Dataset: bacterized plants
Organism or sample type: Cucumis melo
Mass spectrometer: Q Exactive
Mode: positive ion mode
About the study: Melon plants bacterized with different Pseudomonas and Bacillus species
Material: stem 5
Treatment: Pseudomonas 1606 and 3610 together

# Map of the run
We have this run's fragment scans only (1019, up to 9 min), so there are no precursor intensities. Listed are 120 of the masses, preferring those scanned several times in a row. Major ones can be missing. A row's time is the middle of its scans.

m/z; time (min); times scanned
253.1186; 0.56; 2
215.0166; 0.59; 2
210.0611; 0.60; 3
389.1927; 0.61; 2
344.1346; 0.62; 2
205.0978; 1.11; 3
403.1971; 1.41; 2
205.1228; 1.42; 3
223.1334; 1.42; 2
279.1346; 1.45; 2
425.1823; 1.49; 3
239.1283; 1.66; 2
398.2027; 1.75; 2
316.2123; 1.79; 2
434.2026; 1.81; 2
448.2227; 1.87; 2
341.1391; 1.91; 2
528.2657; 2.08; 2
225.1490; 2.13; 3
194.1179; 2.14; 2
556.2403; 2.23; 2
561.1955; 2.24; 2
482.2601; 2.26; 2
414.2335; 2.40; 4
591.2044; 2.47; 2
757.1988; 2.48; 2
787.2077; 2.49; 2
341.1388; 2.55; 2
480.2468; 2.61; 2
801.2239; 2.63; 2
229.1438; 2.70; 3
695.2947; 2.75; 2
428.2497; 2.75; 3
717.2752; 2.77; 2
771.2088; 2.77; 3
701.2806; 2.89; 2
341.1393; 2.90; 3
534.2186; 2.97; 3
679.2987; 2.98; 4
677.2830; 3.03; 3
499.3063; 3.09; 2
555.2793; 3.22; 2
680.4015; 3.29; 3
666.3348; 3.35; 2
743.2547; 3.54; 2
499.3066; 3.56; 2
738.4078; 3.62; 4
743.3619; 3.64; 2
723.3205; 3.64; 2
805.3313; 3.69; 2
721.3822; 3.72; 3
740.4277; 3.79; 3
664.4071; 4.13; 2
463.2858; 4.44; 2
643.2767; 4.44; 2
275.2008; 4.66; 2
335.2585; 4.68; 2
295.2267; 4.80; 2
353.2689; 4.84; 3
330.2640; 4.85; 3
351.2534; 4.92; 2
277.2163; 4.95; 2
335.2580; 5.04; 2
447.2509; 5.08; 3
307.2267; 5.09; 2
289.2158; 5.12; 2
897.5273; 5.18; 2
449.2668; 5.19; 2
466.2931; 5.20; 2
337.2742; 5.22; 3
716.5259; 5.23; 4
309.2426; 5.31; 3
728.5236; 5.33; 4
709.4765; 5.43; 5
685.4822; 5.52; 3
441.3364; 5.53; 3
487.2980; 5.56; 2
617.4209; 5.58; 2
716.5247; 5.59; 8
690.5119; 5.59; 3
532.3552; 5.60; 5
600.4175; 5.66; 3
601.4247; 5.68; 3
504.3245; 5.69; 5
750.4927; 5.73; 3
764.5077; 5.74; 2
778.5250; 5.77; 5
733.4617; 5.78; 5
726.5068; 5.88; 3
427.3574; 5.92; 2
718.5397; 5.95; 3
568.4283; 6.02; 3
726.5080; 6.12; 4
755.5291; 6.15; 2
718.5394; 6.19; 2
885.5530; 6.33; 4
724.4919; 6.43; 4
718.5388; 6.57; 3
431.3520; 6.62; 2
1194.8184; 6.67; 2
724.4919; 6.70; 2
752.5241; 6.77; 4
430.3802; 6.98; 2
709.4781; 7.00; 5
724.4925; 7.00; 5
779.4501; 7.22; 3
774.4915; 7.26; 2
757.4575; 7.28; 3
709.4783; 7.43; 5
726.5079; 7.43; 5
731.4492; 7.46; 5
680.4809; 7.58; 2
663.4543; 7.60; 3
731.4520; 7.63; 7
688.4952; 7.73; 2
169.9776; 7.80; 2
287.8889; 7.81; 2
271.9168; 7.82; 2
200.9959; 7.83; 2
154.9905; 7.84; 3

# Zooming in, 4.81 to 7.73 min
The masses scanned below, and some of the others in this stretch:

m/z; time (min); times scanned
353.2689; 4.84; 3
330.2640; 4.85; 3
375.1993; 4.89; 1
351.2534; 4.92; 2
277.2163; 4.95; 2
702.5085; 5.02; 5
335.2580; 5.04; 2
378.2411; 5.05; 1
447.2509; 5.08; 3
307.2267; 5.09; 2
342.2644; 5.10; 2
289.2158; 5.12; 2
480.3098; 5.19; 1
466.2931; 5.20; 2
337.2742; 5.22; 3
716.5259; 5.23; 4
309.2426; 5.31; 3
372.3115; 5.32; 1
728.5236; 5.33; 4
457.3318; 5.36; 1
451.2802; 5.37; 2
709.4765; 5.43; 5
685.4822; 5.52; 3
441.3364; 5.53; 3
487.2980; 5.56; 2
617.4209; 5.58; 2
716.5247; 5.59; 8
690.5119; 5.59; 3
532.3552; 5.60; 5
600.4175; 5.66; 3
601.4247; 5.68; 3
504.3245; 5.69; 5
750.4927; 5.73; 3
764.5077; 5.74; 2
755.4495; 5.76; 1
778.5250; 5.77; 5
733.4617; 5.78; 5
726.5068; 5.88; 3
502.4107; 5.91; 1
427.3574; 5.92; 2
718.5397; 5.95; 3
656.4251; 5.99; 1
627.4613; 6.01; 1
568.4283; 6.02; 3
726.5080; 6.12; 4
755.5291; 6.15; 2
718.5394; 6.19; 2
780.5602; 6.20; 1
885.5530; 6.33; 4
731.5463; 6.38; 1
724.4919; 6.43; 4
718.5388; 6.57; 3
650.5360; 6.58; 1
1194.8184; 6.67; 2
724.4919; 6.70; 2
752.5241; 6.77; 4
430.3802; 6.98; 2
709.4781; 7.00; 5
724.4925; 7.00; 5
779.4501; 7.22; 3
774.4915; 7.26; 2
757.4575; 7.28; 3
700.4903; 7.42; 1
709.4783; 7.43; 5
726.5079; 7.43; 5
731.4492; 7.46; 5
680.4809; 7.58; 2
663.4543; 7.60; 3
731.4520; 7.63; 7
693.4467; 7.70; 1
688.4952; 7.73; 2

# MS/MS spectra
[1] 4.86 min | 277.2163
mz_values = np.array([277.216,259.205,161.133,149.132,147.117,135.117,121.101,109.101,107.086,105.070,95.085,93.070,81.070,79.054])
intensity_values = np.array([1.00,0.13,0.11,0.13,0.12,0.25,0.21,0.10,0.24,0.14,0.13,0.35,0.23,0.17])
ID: The ion is C18H29O2+.
Peaks:
  m/z 79.054 C6H7+
  m/z 81.070 C6H9+
  m/z 93.070 C7H9+
  m/z 95.085 C7H11+
  m/z 105.070 C8H9+
  m/z 107.086 C8H11+
  m/z 109.101 C8H13+
  m/z 121.101 C9H13+
  m/z 135.117 C10H15+
  m/z 147.117 C11H15+
  m/z 149.132 C11H17+
  m/z 161.133 C12H17+
  m/z 259.205 C18H27O+ (loss of H2O)
  m/z 277.216 C18H29O2+ precursor

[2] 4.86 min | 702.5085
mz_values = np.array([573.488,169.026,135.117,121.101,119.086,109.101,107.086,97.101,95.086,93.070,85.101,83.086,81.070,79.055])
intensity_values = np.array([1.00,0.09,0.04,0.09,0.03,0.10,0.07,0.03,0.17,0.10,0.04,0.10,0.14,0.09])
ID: The ion is C38H73NO8P+. Likely class: Glycerophospholipids.
Peaks:
  m/z 79.055 C6H7+
  m/z 81.070 C6H9+
  m/z 83.086 C6H11+
  m/z 93.070 C7H9+
  m/z 95.086 C7H11+
  m/z 107.086 C8H11+
  m/z 109.101 C8H13+
  m/z 121.101 C9H13+
  m/z 169.026 C4H10O5P+
  m/z 573.488 C37H65O4+

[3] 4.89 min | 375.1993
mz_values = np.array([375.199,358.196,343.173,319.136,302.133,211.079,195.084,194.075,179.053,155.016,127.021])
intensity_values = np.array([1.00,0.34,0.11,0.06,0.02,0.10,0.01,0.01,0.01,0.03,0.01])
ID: Likely formula C22H30O3S ([M+H]+, ion C22H31O3S+). Likely class: Benzene and substituted derivatives.
Candidates for C22H30O3S [M+H]+, with the chance of each:
  Cc1cc(O)c(C(C)(C)C)cc1S(=O)c1cc(C(C)(C)C)c(O)cc1C, p=0.36
  Cc1cc(S(=O)c2cc(C)c(O)c(C(C)(C)C)c2)cc(C(C)(C)C)c1O, p=0.18
  none of these, p=0.46
Peaks:
  m/z 155.016 C7H7O2S+
  m/z 211.079 C11H15O2S+
  m/z 319.136 C18H23O3S+ (loss of C4H8)
  m/z 343.173 C21H27O2S+ (loss of CH4O)
  m/z 358.196 C22H30O2S+•
  m/z 375.199 C22H31O3S+ precursor

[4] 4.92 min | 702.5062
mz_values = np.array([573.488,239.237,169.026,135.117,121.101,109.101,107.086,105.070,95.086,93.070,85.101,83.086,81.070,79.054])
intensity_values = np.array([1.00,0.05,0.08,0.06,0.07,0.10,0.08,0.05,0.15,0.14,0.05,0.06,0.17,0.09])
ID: The ion is C38H73NO8P+.
Peaks:
  m/z 79.054 C6H7+
  m/z 81.070 C6H9+
  m/z 83.086 C6H11+
  m/z 85.101 C6H13+
  m/z 93.070 C7H9+
  m/z 95.086 C7H11+
  m/z 105.070 C8H9+
  m/z 107.086 C8H11+
  m/z 109.101 C8H13+
  m/z 121.101 C9H13+
  m/z 135.117 C10H15+
  m/z 169.026 C4H10O5P+
  m/z 239.237 C16H31O+
  m/z 573.488 C37H65O4+

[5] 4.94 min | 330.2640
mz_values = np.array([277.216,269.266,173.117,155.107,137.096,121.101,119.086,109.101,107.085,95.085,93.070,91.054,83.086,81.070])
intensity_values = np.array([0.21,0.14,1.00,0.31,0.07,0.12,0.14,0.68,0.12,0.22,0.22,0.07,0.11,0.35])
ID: Likely formula C18H32O4 ([M+NH4]+, ion C18H36NO4+).
Peaks:
  m/z 81.070 C6H9+
  m/z 83.086 C6H11+
  m/z 91.054 C7H7+
  m/z 93.070 C7H9+
  m/z 95.085 C7H11+
  m/z 107.085 C8H11+
  m/z 109.101 C8H13+
  m/z 119.086 C9H11+
  m/z 121.101 C9H13+
  m/z 137.096 C9H13O+
  m/z 155.107 C9H15O2+
  m/z 173.117 C9H17O3+
  m/z 277.216 C18H29O2+ (loss of 2 H2O + NH3)

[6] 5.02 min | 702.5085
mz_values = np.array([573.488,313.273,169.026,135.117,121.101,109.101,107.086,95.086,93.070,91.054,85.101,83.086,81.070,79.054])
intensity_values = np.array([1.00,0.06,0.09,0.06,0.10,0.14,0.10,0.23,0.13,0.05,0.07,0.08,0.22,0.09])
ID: The ion is C38H73NO8P+.
Peaks:
  m/z 79.054 C6H7+
  m/z 81.070 C6H9+
  m/z 83.086 C6H11+
  m/z 85.101 C6H13+
  m/z 91.054 C7H7+
  m/z 93.070 C7H9+
  m/z 95.086 C7H11+
  m/z 107.086 C8H11+
  m/z 109.101 C8H13+
  m/z 121.101 C9H13+
  m/z 135.117 C10H15+
  m/z 169.026 C4H10O5P+
  m/z 313.273 C19H37O3+
  m/z 573.488 C37H65O4+

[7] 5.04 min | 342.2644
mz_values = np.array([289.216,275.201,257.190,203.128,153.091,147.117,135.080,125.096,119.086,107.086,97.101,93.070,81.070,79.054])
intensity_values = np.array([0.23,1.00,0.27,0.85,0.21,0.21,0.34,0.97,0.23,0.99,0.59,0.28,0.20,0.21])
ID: The ion is C19H36NO4+.
Peaks:
  m/z 79.054 C6H7+
  m/z 81.070 C6H9+
  m/z 93.070 C7H9+
  m/z 97.101 C7H13+
  m/z 107.086 C8H11+
  m/z 119.086 C9H11+
  m/z 125.096 C8H13O+
  m/z 135.080 C9H11O+
  m/z 147.117 C11H15+
  m/z 153.091 C9H13O2+
  m/z 203.128 C10H19O4+
  m/z 257.190 C18H25O+
  m/z 275.201 C18H27O2+
  m/z 289.216 C19H29O2+ (loss of 2 H2O + NH3)

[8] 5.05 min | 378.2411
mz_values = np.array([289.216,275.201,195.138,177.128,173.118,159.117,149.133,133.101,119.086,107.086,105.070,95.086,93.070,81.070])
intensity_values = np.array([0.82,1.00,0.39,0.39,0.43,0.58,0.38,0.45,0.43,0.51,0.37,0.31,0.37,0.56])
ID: Ranked ion formulas (unconfirmed): C18H37NO5P+ 0.67. Top candidate: [M+H]+ of C18H36NO5P. Assuming C18H37NO5P+: peaks explained: 275.201 C18H27O2+, 195.138 C12H19O2+, 177.128 C12H17O+, 159.117 C12H15+, 149.133 C11H17+, 133.101 C10H13+, 119.086 C9H11+, 107.086 C8H11+, 105.070 C8H9+, 95.086 C7H11+, 93.070 C7H9+, 81.070 C6H9+.

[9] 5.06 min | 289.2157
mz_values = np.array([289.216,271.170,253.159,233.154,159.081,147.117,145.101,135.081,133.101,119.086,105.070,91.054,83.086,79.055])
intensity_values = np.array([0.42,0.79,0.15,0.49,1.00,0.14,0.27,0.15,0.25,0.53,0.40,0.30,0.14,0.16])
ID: The ion is C19H29O2+.
Peaks:
  m/z 79.055 C6H7+
  m/z 83.086 C6H11+
  m/z 91.054 C7H7+
  m/z 105.070 C8H9+
  m/z 119.086 C9H11+
  m/z 133.101 C10H13+
  m/z 135.081 C9H11O+
  m/z 145.101 C11H13+
  m/z 147.117 C11H15+
  m/z 159.081 C11H11O+
  m/z 233.154 C15H21O2+ (loss of C4H8)
  m/z 289.216 C19H29O2+ precursor

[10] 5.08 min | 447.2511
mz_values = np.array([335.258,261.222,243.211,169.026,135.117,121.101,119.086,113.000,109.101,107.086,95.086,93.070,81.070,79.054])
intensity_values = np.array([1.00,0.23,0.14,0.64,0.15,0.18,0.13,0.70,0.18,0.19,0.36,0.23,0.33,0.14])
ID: Likely formula C22H39O7P ([M+H]+, ion C22H40O7P+).
Candidates for C22H39O7P [M+H]+, with the chance of each:
  CCC=CCC=CCC=CCCCCCCCC(=O)OCC(O)COP(=O)(O)OC (in silico), p=0.11
  CCC=CCC=CCC=CCCCCCCCC(=O)OC(CO)COP(=O)(O)OC (in silico), p=0.04
  none of these, p=0.85
Peaks:
  m/z 79.054 C6H7+
  m/z 81.070 C6H9+
  m/z 93.070 C7H9+
  m/z 95.086 C7H11+
  m/z 107.086 C8H11+
  m/z 109.101 C8H13+
  m/z 113.000 CH6O4P+
  m/z 119.086 C9H11+
  m/z 121.101 C9H13+
  m/z 135.117 C10H15+
  m/z 169.026 C4H10O5P+
  m/z 243.211 C18H27+
  m/z 261.222 C18H29O+
  m/z 335.258 C21H35O3+

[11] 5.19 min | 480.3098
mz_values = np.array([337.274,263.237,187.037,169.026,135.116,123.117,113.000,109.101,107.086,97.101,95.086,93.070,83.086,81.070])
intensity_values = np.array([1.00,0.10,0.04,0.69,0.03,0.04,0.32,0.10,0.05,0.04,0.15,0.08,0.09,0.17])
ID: Likely formula C23H43O7P ([M+NH4]+, ion C23H47NO7P+).
Candidates for C23H43O7P [M+NH4]+, with the chance of each:
  CCCCCC=CCC=CCCCCCCCC(=O)OCC(O)COP(=O)(O)OCC, p=0.14
  CCCCCC=CCC=CCCCCCCCC(=O)OCC(O)COP(=O)(OC)OC (in silico), p=0.06
  CCCCCCC=CCC=CCCCCCCCC(=O)OCC(O)COP(=O)(O)OC (in silico), p=0.04
  none of these, p=0.76
Peaks:
  m/z 81.070 C6H9+
  m/z 83.086 C6H11+
  m/z 93.070 C7H9+
  m/z 95.086 C7H11+
  m/z 97.101 C7H13+
  m/z 107.086 C8H11+
  m/z 109.101 C8H13+
  m/z 113.000 CH6O4P+
  m/z 123.117 C9H15+
  m/z 169.026 C4H10O5P+
  m/z 263.237 C18H31O+
  m/z 337.274 C21H37O3+

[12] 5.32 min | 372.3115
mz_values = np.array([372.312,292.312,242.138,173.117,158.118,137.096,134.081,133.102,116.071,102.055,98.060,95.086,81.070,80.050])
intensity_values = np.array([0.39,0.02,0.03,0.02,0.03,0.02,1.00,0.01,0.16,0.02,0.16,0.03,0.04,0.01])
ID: The ion is C21H42NO4+.
Peaks:
  m/z 98.060 C5H8NO+
  m/z 116.071 C5H10NO2+
  m/z 134.081 C5H12NO3+
  m/z 372.312 C21H42NO4+ precursor

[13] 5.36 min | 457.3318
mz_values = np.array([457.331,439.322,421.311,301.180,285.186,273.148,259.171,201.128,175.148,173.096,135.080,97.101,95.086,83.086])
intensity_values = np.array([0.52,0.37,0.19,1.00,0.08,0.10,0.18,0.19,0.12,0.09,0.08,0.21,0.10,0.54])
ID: The ion is C29H45O4+.
Peaks:
  m/z 83.086 C6H11+
  m/z 95.086 C7H11+
  m/z 97.101 C7H13+
  m/z 135.080 C9H11O+
  m/z 173.096 C12H13O+
  m/z 175.148 C13H19+
  m/z 201.128 C14H17O+
  m/z 273.148 C17H21O3+
  m/z 285.186 C19H25O2+
  m/z 301.180 C19H25O3+
  m/z 421.311 C29H41O2+ (loss of 2 H2O)
  m/z 439.322 C29H43O3+ (loss of H2O)
  m/z 457.331 C29H45O4+ precursor

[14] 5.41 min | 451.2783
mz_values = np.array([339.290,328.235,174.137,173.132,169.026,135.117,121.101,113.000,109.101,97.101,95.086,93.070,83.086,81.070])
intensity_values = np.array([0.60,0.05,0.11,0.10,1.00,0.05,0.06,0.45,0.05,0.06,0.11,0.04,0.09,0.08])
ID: Low-mass fragments fit 173.132 C13H17+, 135.117 C10H15+, 121.101 C9H13+, 109.101 C8H13+, 97.101 C7H13+, 95.086 C7H11+, 83.086 C6H11+, 81.070 C6H9+.

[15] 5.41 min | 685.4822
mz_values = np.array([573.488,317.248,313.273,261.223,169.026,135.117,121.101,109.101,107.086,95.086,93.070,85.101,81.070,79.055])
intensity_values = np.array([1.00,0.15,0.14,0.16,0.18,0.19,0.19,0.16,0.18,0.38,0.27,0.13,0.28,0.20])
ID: Tentatively CCC=CCC=CCC=CCCCCCCCC(=O)OC(COC(=O)CCCCCCCCCCCCCCC)COP(=O)(O)OC or a related isomer (C38H69O8P, [M+H]+).
Peaks:
  m/z 79.055 C6H7+
  m/z 81.070 C6H9+
  m/z 85.101 C6H13+
  m/z 93.070 C7H9+
  m/z 95.086 C7H11+
  m/z 107.086 C8H11+
  m/z 109.101 C8H13+
  m/z 121.101 C9H13+
  m/z 135.117 C10H15+
  m/z 169.026 C4H10O5P+
  m/z 313.273 C19H37O3+
  m/z 317.248 C21H33O2+
  m/z 573.488 C37H65O4+

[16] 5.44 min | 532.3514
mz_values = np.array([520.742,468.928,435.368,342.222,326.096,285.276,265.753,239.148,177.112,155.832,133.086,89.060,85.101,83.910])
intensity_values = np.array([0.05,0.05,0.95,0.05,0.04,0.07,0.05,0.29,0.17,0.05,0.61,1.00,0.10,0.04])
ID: Tentatively CCCCCCCCCCCCCCOCCOCCOCCOCCOCCOS(=O)(=O)O or a related isomer (C24H50O9S, [M+NH4]+). A better scan would help confirm this.
Peaks:
  m/z 85.101 C6H13+
  m/z 89.060 C4H9O2+
  m/z 133.086 C6H13O3+
  m/z 177.112 C8H17O4+
  m/z 239.148 C10H23O6+
  m/z 435.368 C24H51O6+ (loss of H3NO3S)

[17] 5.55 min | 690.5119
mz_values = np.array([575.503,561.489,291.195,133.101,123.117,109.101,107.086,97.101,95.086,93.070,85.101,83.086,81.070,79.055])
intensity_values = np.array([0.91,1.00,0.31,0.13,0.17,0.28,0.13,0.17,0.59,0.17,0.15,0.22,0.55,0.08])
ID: The ion is C37H73NO8P+. Likely class: Glycerophospholipids.
Peaks:
  m/z 79.055 C6H7+
  m/z 81.070 C6H9+
  m/z 83.086 C6H11+
  m/z 85.101 C6H13+
  m/z 93.070 C7H9+
  m/z 95.086 C7H11+
  m/z 97.101 C7H13+
  m/z 107.086 C8H11+
  m/z 109.101 C8H13+
  m/z 123.117 C9H15+
  m/z 133.101 C10H13+
  m/z 291.195 C18H27O3+
  m/z 561.489 C36H65O4+

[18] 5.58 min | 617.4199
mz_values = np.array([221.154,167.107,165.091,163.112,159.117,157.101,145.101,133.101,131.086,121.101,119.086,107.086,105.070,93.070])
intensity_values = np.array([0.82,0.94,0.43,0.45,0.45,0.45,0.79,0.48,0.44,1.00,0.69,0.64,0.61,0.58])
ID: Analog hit: Antheraxanthin | CC(C=CC=C(C)C=CC1=C(C)CC(O)CC1(C)C)=CC=CC=C(C)C=CC=C(C)C=CC12OC1(C)CC(O)CC2(C)C | [M+H]+ | delta +31.9898 | +O2. (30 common, 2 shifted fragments) Formula C40H56O5, [M+H]+. Treat the relationship as a lead only.
Peaks:
  m/z 93.070 C7H9+
  m/z 105.070 C8H9+
  m/z 107.086 C8H11+
  m/z 119.086 C9H11+
  m/z 121.101 C9H13+
  m/z 131.086 C10H11+
  m/z 133.101 C10H13+
  m/z 145.101 C11H13+
  m/z 157.101 C12H13+
  m/z 159.117 C12H15+
  m/z 163.112 C11H15O+
  m/z 165.091 C10H13O2+
  m/z 167.107 C10H15O2+
  m/z 221.154 C14H21O2+

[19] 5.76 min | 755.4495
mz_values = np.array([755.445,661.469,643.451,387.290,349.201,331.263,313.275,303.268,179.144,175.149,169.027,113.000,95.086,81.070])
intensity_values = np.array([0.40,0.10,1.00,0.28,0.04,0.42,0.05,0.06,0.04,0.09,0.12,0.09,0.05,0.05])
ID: Low-mass fragments fit 81.070 C6H9+. Ranked ion formulas (unconfirmed): C40H68O11P+ 0.26.

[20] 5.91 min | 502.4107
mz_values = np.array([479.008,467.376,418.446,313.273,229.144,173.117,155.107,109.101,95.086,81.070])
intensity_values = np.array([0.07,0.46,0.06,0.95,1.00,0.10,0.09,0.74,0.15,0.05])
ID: Best ion formula, uncertain: C28H56NO6+.
Peaks:
  m/z 81.070 C6H9+
  m/z 95.086 C7H11+
  m/z 109.101 C8H13+
  m/z 155.107 C9H15O2+
  m/z 173.117 C9H17O3+
  m/z 229.144 C12H21O4+
  m/z 313.273 C19H37O3+

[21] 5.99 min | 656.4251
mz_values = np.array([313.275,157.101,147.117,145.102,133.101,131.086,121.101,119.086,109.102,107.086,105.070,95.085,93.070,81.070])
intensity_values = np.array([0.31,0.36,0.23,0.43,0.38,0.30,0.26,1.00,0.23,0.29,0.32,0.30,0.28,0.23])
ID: Low-mass fragments fit 157.101 C12H13+, 147.117 C11H15+, 145.102 C11H13+, 133.101 C10H13+, 131.086 C10H11+, 121.101 C9H13+, 119.086 C9H11+, 109.102 C8H13+, 107.086 C8H11+, 105.070 C8H9+, 95.085 C7H11+, 93.070 C7H9+, 81.070 C6H9+. Ranked ion formulas (unconfirmed): C31H62NO13+ 0.19.

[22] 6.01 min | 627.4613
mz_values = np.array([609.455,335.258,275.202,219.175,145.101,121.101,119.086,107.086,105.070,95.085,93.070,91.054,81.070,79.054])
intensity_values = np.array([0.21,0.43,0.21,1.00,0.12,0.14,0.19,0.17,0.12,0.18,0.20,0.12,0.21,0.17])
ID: Best ion formula, uncertain: C39H63O6+.
Peaks:
  m/z 79.054 C6H7+
  m/z 81.070 C6H9+
  m/z 91.054 C7H7+
  m/z 93.070 C7H9+
  m/z 95.085 C7H11+
  m/z 105.070 C8H9+
  m/z 107.086 C8H11+
  m/z 119.086 C9H11+
  m/z 121.101 C9H13+
  m/z 145.101 C11H13+
  m/z 219.175 C15H23O+
  m/z 275.202 C18H27O2+
  m/z 335.258 C21H35O3+

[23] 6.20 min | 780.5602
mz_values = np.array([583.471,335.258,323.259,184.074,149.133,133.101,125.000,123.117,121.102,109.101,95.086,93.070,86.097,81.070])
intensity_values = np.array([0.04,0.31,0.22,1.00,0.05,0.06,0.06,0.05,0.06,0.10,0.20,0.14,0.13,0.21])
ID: The ion is best explained as C44H78NO10+.
Peaks:
  m/z 81.070 C6H9+
  m/z 86.097 C5H12N+
  m/z 93.070 C7H9+
  m/z 95.086 C7H11+
  m/z 109.101 C8H13+
  m/z 121.102 C9H13+
  m/z 123.117 C9H15+
  m/z 133.101 C10H13+
  m/z 149.133 C11H17+
  m/z 323.259 C20H35O3+
  m/z 335.258 C21H35O3+
  m/z 583.471 C38H63O4+

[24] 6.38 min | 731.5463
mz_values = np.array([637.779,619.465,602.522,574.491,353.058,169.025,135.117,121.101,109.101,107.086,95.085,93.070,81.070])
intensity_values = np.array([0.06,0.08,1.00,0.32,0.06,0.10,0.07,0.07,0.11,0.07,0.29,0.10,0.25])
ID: Best ion formula, uncertain: C40H77NO8P+. What was isolated is the M+1 isotope of that ion.

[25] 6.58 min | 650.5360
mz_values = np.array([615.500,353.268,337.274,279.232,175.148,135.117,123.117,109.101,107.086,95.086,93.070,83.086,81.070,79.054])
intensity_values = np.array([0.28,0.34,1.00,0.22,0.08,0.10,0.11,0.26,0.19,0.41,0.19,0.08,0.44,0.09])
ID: Likely formula C39H68O6 ([M+NH4]+, ion C39H72NO6+).
Peaks:
  m/z 79.054 C6H7+
  m/z 81.070 C6H9+
  m/z 83.086 C6H11+
  m/z 93.070 C7H9+
  m/z 95.086 C7H11+
  m/z 107.086 C8H11+
  m/z 109.101 C8H13+
  m/z 123.117 C9H15+
  m/z 135.117 C10H15+
  m/z 175.148 C13H19+
  m/z 279.232 C18H31O2+
  m/z 337.274 C21H37O3+
  m/z 353.268 C21H37O4+
  m/z 615.500 C39H67O5+ (loss of H2O + NH3)

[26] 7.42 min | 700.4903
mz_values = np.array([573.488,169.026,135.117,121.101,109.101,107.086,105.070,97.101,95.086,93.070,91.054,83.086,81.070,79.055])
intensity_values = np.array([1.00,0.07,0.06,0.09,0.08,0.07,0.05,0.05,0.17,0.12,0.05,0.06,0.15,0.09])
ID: The ion is C38H71NO8P+. Likely class: Glycerophospholipids.
Peaks:
  m/z 79.055 C6H7+
  m/z 81.070 C6H9+
  m/z 83.086 C6H11+
  m/z 91.054 C7H7+
  m/z 93.070 C7H9+
  m/z 95.086 C7H11+
  m/z 97.101 C7H13+
  m/z 105.070 C8H9+
  m/z 107.086 C8H11+
  m/z 109.101 C8H13+
  m/z 121.101 C9H13+
  m/z 135.117 C10H15+
  m/z 169.026 C4H10O5P+
  m/z 573.488 C37H65O4+

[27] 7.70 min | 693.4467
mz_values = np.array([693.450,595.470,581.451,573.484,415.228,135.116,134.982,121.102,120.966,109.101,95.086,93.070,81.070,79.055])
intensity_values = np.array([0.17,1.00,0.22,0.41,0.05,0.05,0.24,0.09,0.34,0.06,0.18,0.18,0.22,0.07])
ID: Likely formula C37H67O8P ([M+Na]+, ion C37H67NaO8P+).
Peaks:
  m/z 79.055 C6H7+
  m/z 81.070 C6H9+
  m/z 93.070 C7H9+
  m/z 95.086 C7H11+
  m/z 109.101 C8H13+
  m/z 121.102 C9H13+
  m/z 134.982 CH5NaO4P+
  m/z 135.116 C10H15+
  m/z 573.484 C35H66NaO4+
  m/z 595.470 C37H64NaO4+ (loss of H3PO4)
  m/z 693.450 C37H67NaO8P+ precursor

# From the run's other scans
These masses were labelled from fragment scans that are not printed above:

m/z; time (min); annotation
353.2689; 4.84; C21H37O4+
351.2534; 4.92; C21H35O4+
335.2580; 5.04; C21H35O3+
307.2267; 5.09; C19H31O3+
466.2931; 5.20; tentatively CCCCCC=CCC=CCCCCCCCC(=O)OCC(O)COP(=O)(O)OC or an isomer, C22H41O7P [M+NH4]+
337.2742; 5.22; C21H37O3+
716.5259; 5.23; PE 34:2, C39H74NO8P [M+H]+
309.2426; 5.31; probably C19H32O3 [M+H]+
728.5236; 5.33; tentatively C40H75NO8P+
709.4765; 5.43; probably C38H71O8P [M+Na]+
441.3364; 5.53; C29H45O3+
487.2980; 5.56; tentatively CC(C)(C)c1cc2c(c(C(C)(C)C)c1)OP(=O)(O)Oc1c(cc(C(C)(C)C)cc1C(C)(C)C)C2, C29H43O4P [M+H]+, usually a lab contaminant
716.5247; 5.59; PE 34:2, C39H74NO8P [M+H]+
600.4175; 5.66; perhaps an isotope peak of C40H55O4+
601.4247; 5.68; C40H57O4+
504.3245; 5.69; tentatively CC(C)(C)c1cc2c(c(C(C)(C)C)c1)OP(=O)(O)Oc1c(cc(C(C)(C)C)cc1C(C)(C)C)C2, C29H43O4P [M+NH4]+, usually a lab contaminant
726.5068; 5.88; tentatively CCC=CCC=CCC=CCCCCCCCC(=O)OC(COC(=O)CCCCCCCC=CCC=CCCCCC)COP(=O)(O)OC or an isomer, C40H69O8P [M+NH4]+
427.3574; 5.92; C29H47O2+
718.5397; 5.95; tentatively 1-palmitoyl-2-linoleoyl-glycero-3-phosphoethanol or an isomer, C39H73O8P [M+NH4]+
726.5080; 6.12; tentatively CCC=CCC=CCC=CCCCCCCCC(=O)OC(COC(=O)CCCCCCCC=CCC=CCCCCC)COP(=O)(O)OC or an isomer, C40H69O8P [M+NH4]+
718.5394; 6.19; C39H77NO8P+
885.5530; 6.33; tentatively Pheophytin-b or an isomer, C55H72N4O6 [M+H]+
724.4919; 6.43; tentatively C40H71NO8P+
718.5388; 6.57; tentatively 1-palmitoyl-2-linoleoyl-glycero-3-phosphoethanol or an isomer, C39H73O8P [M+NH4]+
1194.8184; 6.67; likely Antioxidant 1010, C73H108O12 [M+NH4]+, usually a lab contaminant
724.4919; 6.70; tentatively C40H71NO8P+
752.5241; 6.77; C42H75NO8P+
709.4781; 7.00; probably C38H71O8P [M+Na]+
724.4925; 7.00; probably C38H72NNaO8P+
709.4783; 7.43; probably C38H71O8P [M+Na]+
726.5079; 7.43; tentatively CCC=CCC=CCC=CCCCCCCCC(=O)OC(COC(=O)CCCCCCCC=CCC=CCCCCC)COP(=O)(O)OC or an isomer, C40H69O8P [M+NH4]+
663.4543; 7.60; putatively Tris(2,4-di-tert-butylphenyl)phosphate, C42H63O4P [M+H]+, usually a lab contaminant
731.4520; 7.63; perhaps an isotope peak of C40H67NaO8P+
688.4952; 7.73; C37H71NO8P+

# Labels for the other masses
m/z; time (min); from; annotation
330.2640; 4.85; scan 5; probably C18H32O4 [M+NH4]+
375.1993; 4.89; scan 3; probably C22H30O3S [M+H]+
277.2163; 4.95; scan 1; C18H29O2+
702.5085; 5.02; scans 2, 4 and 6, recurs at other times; C38H73NO8P+ (perhaps background, or a peak's tail)
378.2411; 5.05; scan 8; unknown
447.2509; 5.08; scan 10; probably C22H39O7P [M+H]+
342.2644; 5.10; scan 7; C19H36NO4+
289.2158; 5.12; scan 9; C19H29O2+
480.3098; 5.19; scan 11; probably C23H43O7P [M+NH4]+
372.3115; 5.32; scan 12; C21H42NO4+
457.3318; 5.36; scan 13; C29H45O4+
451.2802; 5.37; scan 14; unknown
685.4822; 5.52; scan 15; tentatively CCC=CCC=CCC=CCCCCCCCC(=O)OC(COC(=O)CCCCCCCCCCCCCCC)COP(=O)(O)OC or an isomer, C38H69O8P [M+H]+
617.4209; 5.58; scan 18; probably C40H56O5 [M+H]+
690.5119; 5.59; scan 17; C37H73NO8P+
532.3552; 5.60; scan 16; tentatively CCCCCCCCCCCCCCOCCOCCOCCOCCOCCOS(=O)(=O)O or an isomer, C24H50O9S [M+NH4]+, usually a lab contaminant
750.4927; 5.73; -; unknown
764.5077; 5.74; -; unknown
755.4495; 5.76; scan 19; unknown
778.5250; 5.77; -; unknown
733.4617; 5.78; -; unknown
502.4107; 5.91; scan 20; tentatively C28H56NO6+
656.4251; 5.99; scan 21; unknown
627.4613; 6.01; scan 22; tentatively C39H63O6+
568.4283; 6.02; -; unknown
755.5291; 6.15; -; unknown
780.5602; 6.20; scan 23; C44H78NO10+
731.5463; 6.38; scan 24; perhaps an isotope peak of C40H77NO8P+
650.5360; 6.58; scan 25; probably C39H68O6 [M+NH4]+
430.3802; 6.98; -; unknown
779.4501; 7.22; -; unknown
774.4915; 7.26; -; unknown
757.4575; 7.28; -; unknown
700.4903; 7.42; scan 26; C38H71NO8P+
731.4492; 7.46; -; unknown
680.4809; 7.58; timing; probably [M+NH4]+ of the molecule that gives 663.4543 (putatively Tris(2,4-di-tert-butylphenyl)phosphate), usually a lab contaminant
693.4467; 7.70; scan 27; probably C37H67O8P [M+Na]+

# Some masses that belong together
- At 7.60 min, 2 masses probably come from one molecule, putatively Tris(2,4-di-tert-butylphenyl)phosphate (C42H63O4P), usually a lab contaminant: 663.4543 [M+H]+ and 680.4809 [M+NH4]+.